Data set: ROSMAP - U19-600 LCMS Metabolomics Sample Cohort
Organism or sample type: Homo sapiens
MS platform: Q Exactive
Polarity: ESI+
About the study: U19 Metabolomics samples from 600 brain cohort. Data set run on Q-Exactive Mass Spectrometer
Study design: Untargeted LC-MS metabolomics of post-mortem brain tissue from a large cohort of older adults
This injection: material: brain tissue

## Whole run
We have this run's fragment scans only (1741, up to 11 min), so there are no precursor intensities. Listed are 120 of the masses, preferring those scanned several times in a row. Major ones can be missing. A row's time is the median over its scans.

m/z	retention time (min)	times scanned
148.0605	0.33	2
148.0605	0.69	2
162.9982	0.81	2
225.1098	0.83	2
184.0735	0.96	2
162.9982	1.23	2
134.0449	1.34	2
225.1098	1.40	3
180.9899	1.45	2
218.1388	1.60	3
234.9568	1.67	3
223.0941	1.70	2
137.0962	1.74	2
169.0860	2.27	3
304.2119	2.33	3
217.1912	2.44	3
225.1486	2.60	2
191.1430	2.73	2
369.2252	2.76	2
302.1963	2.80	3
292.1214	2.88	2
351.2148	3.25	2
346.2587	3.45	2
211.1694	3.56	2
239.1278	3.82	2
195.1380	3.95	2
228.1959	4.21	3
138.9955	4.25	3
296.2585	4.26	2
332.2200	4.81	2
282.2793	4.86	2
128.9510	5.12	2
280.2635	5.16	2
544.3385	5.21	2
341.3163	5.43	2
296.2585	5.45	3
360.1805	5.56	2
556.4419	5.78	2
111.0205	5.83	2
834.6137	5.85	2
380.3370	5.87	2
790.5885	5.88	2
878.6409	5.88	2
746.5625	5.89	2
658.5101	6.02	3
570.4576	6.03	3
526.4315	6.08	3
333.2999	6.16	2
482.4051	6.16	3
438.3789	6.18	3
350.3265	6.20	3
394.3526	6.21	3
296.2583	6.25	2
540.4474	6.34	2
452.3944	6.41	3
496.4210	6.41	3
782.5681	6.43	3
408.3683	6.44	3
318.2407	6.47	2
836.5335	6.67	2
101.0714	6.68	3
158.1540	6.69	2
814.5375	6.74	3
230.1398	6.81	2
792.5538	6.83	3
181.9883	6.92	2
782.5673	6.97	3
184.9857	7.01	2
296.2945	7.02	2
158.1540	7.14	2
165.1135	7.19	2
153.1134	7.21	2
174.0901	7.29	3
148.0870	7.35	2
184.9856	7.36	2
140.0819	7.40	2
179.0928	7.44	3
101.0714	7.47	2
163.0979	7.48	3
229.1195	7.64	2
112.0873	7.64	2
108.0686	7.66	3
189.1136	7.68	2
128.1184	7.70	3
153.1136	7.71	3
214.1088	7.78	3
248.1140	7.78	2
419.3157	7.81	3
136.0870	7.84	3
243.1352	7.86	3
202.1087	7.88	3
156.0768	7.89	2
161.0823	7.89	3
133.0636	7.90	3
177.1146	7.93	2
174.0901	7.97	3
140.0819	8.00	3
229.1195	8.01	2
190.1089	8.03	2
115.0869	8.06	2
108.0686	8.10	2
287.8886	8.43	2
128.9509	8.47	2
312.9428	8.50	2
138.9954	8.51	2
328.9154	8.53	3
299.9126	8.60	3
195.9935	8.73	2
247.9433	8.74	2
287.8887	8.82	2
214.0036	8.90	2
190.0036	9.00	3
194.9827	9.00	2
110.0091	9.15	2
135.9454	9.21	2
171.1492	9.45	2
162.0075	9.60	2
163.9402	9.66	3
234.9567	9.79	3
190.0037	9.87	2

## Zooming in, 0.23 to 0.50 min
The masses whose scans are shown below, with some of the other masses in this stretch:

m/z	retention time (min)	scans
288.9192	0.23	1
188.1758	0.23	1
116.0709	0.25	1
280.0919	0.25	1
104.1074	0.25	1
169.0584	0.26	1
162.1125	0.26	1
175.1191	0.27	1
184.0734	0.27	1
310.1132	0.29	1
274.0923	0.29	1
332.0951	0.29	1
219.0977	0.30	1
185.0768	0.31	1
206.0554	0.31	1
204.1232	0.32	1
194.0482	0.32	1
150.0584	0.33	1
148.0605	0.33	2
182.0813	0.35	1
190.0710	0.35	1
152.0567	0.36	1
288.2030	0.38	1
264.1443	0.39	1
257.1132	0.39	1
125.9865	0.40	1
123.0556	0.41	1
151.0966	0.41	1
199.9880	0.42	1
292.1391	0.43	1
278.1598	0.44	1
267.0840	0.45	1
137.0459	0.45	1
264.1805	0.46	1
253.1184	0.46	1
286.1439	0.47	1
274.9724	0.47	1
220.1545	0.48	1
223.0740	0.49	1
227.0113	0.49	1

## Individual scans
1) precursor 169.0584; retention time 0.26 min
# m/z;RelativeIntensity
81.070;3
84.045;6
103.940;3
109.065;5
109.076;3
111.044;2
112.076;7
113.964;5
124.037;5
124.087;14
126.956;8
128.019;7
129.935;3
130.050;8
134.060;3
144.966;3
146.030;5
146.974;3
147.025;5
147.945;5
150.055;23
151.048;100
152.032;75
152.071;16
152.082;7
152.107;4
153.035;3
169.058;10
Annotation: [M+Na]+ of C5H10N2O3; best candidate, uncertain: Glutamine, NC(=O)CCC(N)C(=O)O. Confidence 0.58.
Possible structures for C5H10N2O3 [M+Na]+ (probability): Glutamine, NC(=O)CCC(N)C(=O)O, p=58%; something else, p=42%
Annotated peaks: 169.058: C5H10N2NaO3+ (precursor); 152.032: C5H7NNaO3+ loss of NH3; 151.048: C5H8N2NaO2+ loss of H2O; 130.050: C5H8NO3+ loss of H2NNa; 124.037: C4H7NNaO2+ loss of CH3NO; 84.045: C4H6NO+ loss of CH4NNaO2

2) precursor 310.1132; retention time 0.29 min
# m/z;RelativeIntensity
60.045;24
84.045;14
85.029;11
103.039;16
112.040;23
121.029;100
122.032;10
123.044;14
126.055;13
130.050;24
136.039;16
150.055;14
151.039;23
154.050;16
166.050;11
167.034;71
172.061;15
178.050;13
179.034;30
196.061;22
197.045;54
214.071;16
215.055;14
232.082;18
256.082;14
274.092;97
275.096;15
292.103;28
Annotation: [M+H]+ of N-acetylneuraminate (C11H19NO9); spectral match. CC(=O)NC1C(O)CC(O)(C(=O)O)OC1C(O)C(O)CO Alternative with the same formula: Aceneuramic acid (CC(=O)NC(C(O)CC(=O)C(=O)O)C(O)C(O)C(O)CO).
Annotated peaks: 292.103: C11H18NO8+ loss of H2O; 274.092: C11H16NO7+ loss of 2 H2O; 256.082: C11H14NO6+ loss of 3 H2O; 232.082: C9H14NO6+ loss of C2H6O3; 215.055: C9H11O6+; 214.071: C9H12NO5+; 197.045: C9H9O5+; 196.061: C9H10NO4+; 179.034: C9H7O4+; 178.050: C9H8NO3+; 172.061: C7H10NO4+; 167.034: C8H7O4+; 166.050: C8H8NO3+; 154.050: C7H8NO3+; 151.039: C8H7O3+; 150.055: C8H8NO2+; 136.039: C7H6NO2+; 130.050: C5H8NO3+; 126.055: C6H8NO2+; 123.044: C7H7O2+; 121.029: C7H5O2+; 112.040: C5H6NO2+; 103.039: C4H7O3+; 85.029: C4H5O2+; 84.045: C4H6NO+; 60.045: C2H6NO+

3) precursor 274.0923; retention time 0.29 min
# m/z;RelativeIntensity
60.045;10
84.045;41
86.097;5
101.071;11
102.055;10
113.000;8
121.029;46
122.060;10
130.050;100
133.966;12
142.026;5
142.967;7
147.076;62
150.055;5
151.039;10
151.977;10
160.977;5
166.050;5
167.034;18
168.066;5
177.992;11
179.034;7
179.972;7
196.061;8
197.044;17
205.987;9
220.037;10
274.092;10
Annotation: Elutes with scan 2, and the two masses fit one molecule, C11H19NO9, as [M+H]+ there and [M+H-2H2O]+ here. So this ion is probably C11H16NO7+.
Annotated peaks: 274.092: C11H16NO7+ (precursor); 220.037: C11H8O5+•; 197.044: C9H9O5+ loss of C2H7NO2; 196.061: C9H10NO4+ loss of C2H6O3; 179.034: C9H7O4+; 168.066: C8H10NO3+; 167.034: C8H7O4+; 166.050: C8H8NO3+; 151.039: C8H7O3+; 150.055: C8H8NO2+; 130.050: C5H8NO3+; 122.060: C7H8NO+; 121.029: C7H5O2+; 102.055: C4H8NO2+; 86.097: C5H12N+; 84.045: C4H6NO+; 60.045: C2H6NO+

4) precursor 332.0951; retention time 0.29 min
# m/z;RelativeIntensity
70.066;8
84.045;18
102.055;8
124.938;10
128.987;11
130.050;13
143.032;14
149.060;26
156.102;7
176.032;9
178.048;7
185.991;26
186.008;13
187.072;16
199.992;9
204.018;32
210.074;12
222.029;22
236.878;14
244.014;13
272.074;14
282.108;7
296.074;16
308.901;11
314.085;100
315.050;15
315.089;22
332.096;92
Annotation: Appears at about the same time as scan 2, and the two masses fit one molecule, C11H19NO9, as [M+H]+ there and [M+Na]+ here. So this ion is probably C11H19NNaO9+.

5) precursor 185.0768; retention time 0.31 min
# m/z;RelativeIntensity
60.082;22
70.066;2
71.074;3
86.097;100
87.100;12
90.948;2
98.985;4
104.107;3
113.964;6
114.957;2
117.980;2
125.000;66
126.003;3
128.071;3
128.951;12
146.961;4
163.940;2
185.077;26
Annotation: Composition C5H15NO4P+; not identified further. Confidence 0.98. Likely class: Organonitrogen compounds. The selected precursor is its M+1 isotope peak.

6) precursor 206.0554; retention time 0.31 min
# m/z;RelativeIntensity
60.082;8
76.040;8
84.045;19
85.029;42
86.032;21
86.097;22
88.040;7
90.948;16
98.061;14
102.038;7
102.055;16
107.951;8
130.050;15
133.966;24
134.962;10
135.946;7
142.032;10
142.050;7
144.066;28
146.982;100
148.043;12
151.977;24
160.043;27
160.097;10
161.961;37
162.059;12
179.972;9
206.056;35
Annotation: Tentative composition C5H14NNaO4P+. This scan alone may not settle the call.

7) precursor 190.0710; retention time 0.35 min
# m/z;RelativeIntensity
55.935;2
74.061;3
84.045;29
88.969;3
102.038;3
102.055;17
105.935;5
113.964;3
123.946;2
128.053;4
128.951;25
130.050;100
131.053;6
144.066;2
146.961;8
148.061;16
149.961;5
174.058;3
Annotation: [M+H]+ of C7H11NO5; best candidate, uncertain: N-acetyl-dl-glutamic acid, CC(=O)NC(CCC(=O)O)C(=O)O. Confidence 0.63. Likely class: Carboxylic acids and derivatives.
Possible structures for C7H11NO5 [M+H]+ (probability): N-acetyl-dl-glutamic acid, CC(=O)NC(CCC(=O)O)C(=O)O, p=63%; something else, p=37%
Annotated peaks: 148.061: C5H10NO4+ loss of C2H2O; 130.050: C5H8NO3+ loss of C2H4O2; 102.055: C4H8NO2+ loss of C3H4O3; 84.045: C4H6NO+

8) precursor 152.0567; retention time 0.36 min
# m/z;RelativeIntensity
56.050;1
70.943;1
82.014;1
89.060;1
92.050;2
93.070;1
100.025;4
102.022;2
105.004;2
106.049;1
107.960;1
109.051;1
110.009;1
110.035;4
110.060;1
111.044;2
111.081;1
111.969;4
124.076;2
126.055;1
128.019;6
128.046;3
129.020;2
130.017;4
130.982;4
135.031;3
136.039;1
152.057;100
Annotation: Composition C5H6N5O+; not identified further.

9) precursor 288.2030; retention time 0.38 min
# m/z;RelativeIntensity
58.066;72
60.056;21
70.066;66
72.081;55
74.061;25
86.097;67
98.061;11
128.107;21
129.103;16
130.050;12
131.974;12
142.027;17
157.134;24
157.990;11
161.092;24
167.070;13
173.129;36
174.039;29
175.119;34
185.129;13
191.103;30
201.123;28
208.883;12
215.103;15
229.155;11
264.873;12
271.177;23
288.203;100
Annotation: [M+H]+ of C12H25N5O3; a weak lead is isoleucylarginine, CCC(C)C(N)C(=O)NC(CCCN=C(N)N)C(=O)O or something close to it. Confidence 0.55. Likely class: Carboxylic acids and derivatives.
Annotated peaks: 288.203: C12H26N5O3+ (precursor); 271.177: C12H23N4O3+ loss of NH3; 229.155: C11H21N2O3+ loss of CH5N3; 185.129: C9H17N2O2+; 175.119: C6H15N4O2+; 173.129: C8H17N2O2+; 161.092: C6H13N2O3+; 157.134: C8H17N2O+; 130.050: C5H8NO3+; 129.103: C6H13N2O+; 128.107: C7H14NO+; 98.061: C5H8NO+; 86.097: C5H12N+; 74.061: C3H8NO+; 72.081: C4H10N+; 70.066: C4H8N+; 58.066: C3H8N+

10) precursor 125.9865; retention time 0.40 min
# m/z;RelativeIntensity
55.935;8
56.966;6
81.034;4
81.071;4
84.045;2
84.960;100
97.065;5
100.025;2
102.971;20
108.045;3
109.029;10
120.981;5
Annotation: Reads as calcium adduct ion (CaC3H4NO2+). Confidence 0.65.

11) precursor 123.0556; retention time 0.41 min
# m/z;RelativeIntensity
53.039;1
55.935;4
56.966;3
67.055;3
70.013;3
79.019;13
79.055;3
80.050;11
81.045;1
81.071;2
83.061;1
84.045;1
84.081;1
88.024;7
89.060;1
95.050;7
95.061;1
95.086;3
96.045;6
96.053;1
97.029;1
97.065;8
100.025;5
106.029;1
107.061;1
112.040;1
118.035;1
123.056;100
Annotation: Likely Nicotinamide, NC(=O)c1cccnc1 (C6H6N2O, [M+H]+).

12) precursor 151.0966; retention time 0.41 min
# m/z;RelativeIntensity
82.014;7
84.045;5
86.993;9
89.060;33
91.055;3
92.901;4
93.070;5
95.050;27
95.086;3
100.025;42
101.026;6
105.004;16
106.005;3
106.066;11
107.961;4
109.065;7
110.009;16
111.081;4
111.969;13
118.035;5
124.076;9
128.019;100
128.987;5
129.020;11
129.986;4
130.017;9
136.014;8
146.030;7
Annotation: Composition C6H15O4+; not identified further. Much of the strong signal is not assigned to this ion.

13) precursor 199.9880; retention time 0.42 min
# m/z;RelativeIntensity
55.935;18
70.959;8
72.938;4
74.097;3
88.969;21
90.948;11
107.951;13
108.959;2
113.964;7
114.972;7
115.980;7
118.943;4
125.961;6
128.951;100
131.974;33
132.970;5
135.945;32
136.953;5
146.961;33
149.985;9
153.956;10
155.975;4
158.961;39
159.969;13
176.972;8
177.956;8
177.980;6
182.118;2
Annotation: Likely inorganic or metal-containing ion. Confidence 0.80.

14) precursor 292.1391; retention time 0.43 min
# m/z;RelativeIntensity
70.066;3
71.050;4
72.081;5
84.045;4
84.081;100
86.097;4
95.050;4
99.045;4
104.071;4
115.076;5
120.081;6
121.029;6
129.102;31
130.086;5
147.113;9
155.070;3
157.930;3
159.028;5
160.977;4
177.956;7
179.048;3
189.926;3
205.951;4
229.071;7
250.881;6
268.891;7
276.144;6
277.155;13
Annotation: Tentative composition C12H22NO7+. Confidence 0.59.
Annotated peaks: 229.071: C10H13O6+; 130.086: C6H12NO2+; 121.029: C7H5O2+; 120.081: C8H10N+; 115.076: C6H11O2+; 104.071: C4H10NO2+; 95.050: C6H7O+; 84.081: C5H10N+; 72.081: C4H10N+; 71.050: C4H7O+

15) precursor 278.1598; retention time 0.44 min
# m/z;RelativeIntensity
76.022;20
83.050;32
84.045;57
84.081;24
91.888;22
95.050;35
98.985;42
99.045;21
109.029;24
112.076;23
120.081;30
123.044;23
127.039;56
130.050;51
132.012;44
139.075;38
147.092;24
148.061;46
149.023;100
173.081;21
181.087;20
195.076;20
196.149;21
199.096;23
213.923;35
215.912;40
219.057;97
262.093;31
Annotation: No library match. Formula: undetermined. Small ions: 130.050 C5H8NO3+, 112.076 C6H10NO+, 99.045 C5H7O2+, 95.050 C6H7O+, 84.081 C5H10N+, 84.045 C4H6NO+, 83.050 C5H7O+.

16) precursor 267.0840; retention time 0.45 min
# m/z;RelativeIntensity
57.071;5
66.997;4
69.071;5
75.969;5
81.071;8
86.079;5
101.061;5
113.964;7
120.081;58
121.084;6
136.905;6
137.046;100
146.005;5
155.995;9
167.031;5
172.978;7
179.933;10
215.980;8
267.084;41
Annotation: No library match. Candidate ion formulas, none certain: C9H11N6O4+, score 0.16. Small ions: 137.046 C5H5N4O+, 120.081 C8H10N+, 81.071 C6H9+.

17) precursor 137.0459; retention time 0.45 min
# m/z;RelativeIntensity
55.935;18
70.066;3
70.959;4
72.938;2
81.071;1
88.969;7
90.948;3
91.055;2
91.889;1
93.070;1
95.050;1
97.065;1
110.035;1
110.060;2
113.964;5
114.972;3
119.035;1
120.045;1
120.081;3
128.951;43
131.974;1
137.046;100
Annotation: Tentative composition C5H5N4O+. This scan alone may not settle the call.

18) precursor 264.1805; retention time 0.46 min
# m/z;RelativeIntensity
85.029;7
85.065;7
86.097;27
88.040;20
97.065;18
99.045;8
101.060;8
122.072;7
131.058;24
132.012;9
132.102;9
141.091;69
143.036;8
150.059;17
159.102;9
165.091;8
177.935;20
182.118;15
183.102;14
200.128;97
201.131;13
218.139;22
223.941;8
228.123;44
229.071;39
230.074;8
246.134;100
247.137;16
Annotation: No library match. Formula: undetermined. Precursor loses C2H6O to 218.139. Small ions: 159.102 C8H15O3+, 132.102 C6H14NO2+, 122.072 C6H8N3+, 101.060 C5H9O2+, 88.040 C3H6NO2+, 86.097 C5H12N+, 85.065 C5H9O+.

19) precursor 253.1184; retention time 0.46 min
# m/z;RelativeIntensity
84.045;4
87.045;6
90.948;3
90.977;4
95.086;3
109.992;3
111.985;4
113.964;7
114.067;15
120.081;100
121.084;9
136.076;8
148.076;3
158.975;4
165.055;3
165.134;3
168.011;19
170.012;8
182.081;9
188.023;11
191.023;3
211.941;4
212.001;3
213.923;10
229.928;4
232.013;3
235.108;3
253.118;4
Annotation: C12H17N2O4+; most likely C12H16N2O4 as [M+H]+. No structure assigned. Confidence 0.83.
Possible structures for C12H16N2O4 [M+H]+ (probability): H-Phe-Ser-OH, NC(Cc1ccccc1)C(=O)NC(CO)C(=O)O, p=10%; something else, p=90%
Annotated peaks: 253.118: C12H17N2O4+ (precursor); 182.081: C9H12NO3+ loss of C3H5NO; 136.076: C8H10NO+; 120.081: C8H10N+; 87.045: C4H7O2+; 84.045: C4H6NO+

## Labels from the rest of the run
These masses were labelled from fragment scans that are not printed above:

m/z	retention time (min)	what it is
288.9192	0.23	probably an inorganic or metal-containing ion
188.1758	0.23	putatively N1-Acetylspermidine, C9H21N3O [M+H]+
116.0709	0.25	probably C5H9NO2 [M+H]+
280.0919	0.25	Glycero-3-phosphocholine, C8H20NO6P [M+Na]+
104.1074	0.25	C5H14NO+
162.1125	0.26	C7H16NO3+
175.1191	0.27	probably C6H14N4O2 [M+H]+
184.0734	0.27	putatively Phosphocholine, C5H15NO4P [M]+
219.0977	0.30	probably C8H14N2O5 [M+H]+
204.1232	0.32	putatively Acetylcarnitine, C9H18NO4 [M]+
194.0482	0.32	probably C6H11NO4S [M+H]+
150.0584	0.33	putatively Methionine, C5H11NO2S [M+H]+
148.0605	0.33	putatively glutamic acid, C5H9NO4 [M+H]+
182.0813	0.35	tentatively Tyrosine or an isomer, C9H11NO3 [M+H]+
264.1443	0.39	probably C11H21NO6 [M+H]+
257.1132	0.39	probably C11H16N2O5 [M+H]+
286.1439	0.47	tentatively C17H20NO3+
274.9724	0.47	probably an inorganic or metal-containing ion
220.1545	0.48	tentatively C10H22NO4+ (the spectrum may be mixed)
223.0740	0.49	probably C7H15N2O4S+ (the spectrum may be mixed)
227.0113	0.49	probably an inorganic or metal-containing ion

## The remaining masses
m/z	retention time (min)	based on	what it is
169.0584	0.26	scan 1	tentatively Glutamine, C5H10N2O3 [M+Na]+
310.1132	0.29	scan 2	putatively N-acetylneuraminate or an isomer, C11H19NO9 [M+H]+
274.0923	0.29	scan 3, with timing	probably [M+H-2H2O]+ of the molecule that gives 310.1132 (putatively N-acetylneuraminate or an isomer)
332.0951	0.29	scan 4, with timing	probably [M+Na]+ of the molecule that gives 310.1132 (putatively N-acetylneuraminate or an isomer)
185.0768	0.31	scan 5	perhaps an isotope peak of C5H15NO4P+
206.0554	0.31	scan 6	tentatively C5H14NNaO4P+
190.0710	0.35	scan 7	tentatively N-acetyl-dl-glutamic acid, C7H11NO5 [M+H]+
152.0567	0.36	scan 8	probably C5H6N5O+
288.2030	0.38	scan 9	tentatively isoleucylarginine or an isomer, C12H25N5O3 [M+H]+
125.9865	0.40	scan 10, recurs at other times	probably a calcium adduct ion (perhaps background, or a peak's tail)
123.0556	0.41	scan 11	likely Nicotinamide, C6H6N2O [M+H]+
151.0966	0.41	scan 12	probably C6H15O4+ (the spectrum may be mixed)
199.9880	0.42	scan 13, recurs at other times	probably an inorganic or metal-containing ion (perhaps background, or a peak's tail)
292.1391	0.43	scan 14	tentatively C12H22NO7+
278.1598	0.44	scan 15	unlabelled
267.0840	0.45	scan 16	unlabelled
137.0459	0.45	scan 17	tentatively C5H5N4O+
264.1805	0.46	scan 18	unlabelled
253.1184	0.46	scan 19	probably C12H16N2O4 [M+H]+

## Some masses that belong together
- At 0.29 min, 3 masses probably come from one molecule, putatively N-acetylneuraminate or an isomer (C11H19NO9): 310.1132 [M+H]+, 332.0951 [M+Na]+ and 274.0923 [M+H-2H2O]+.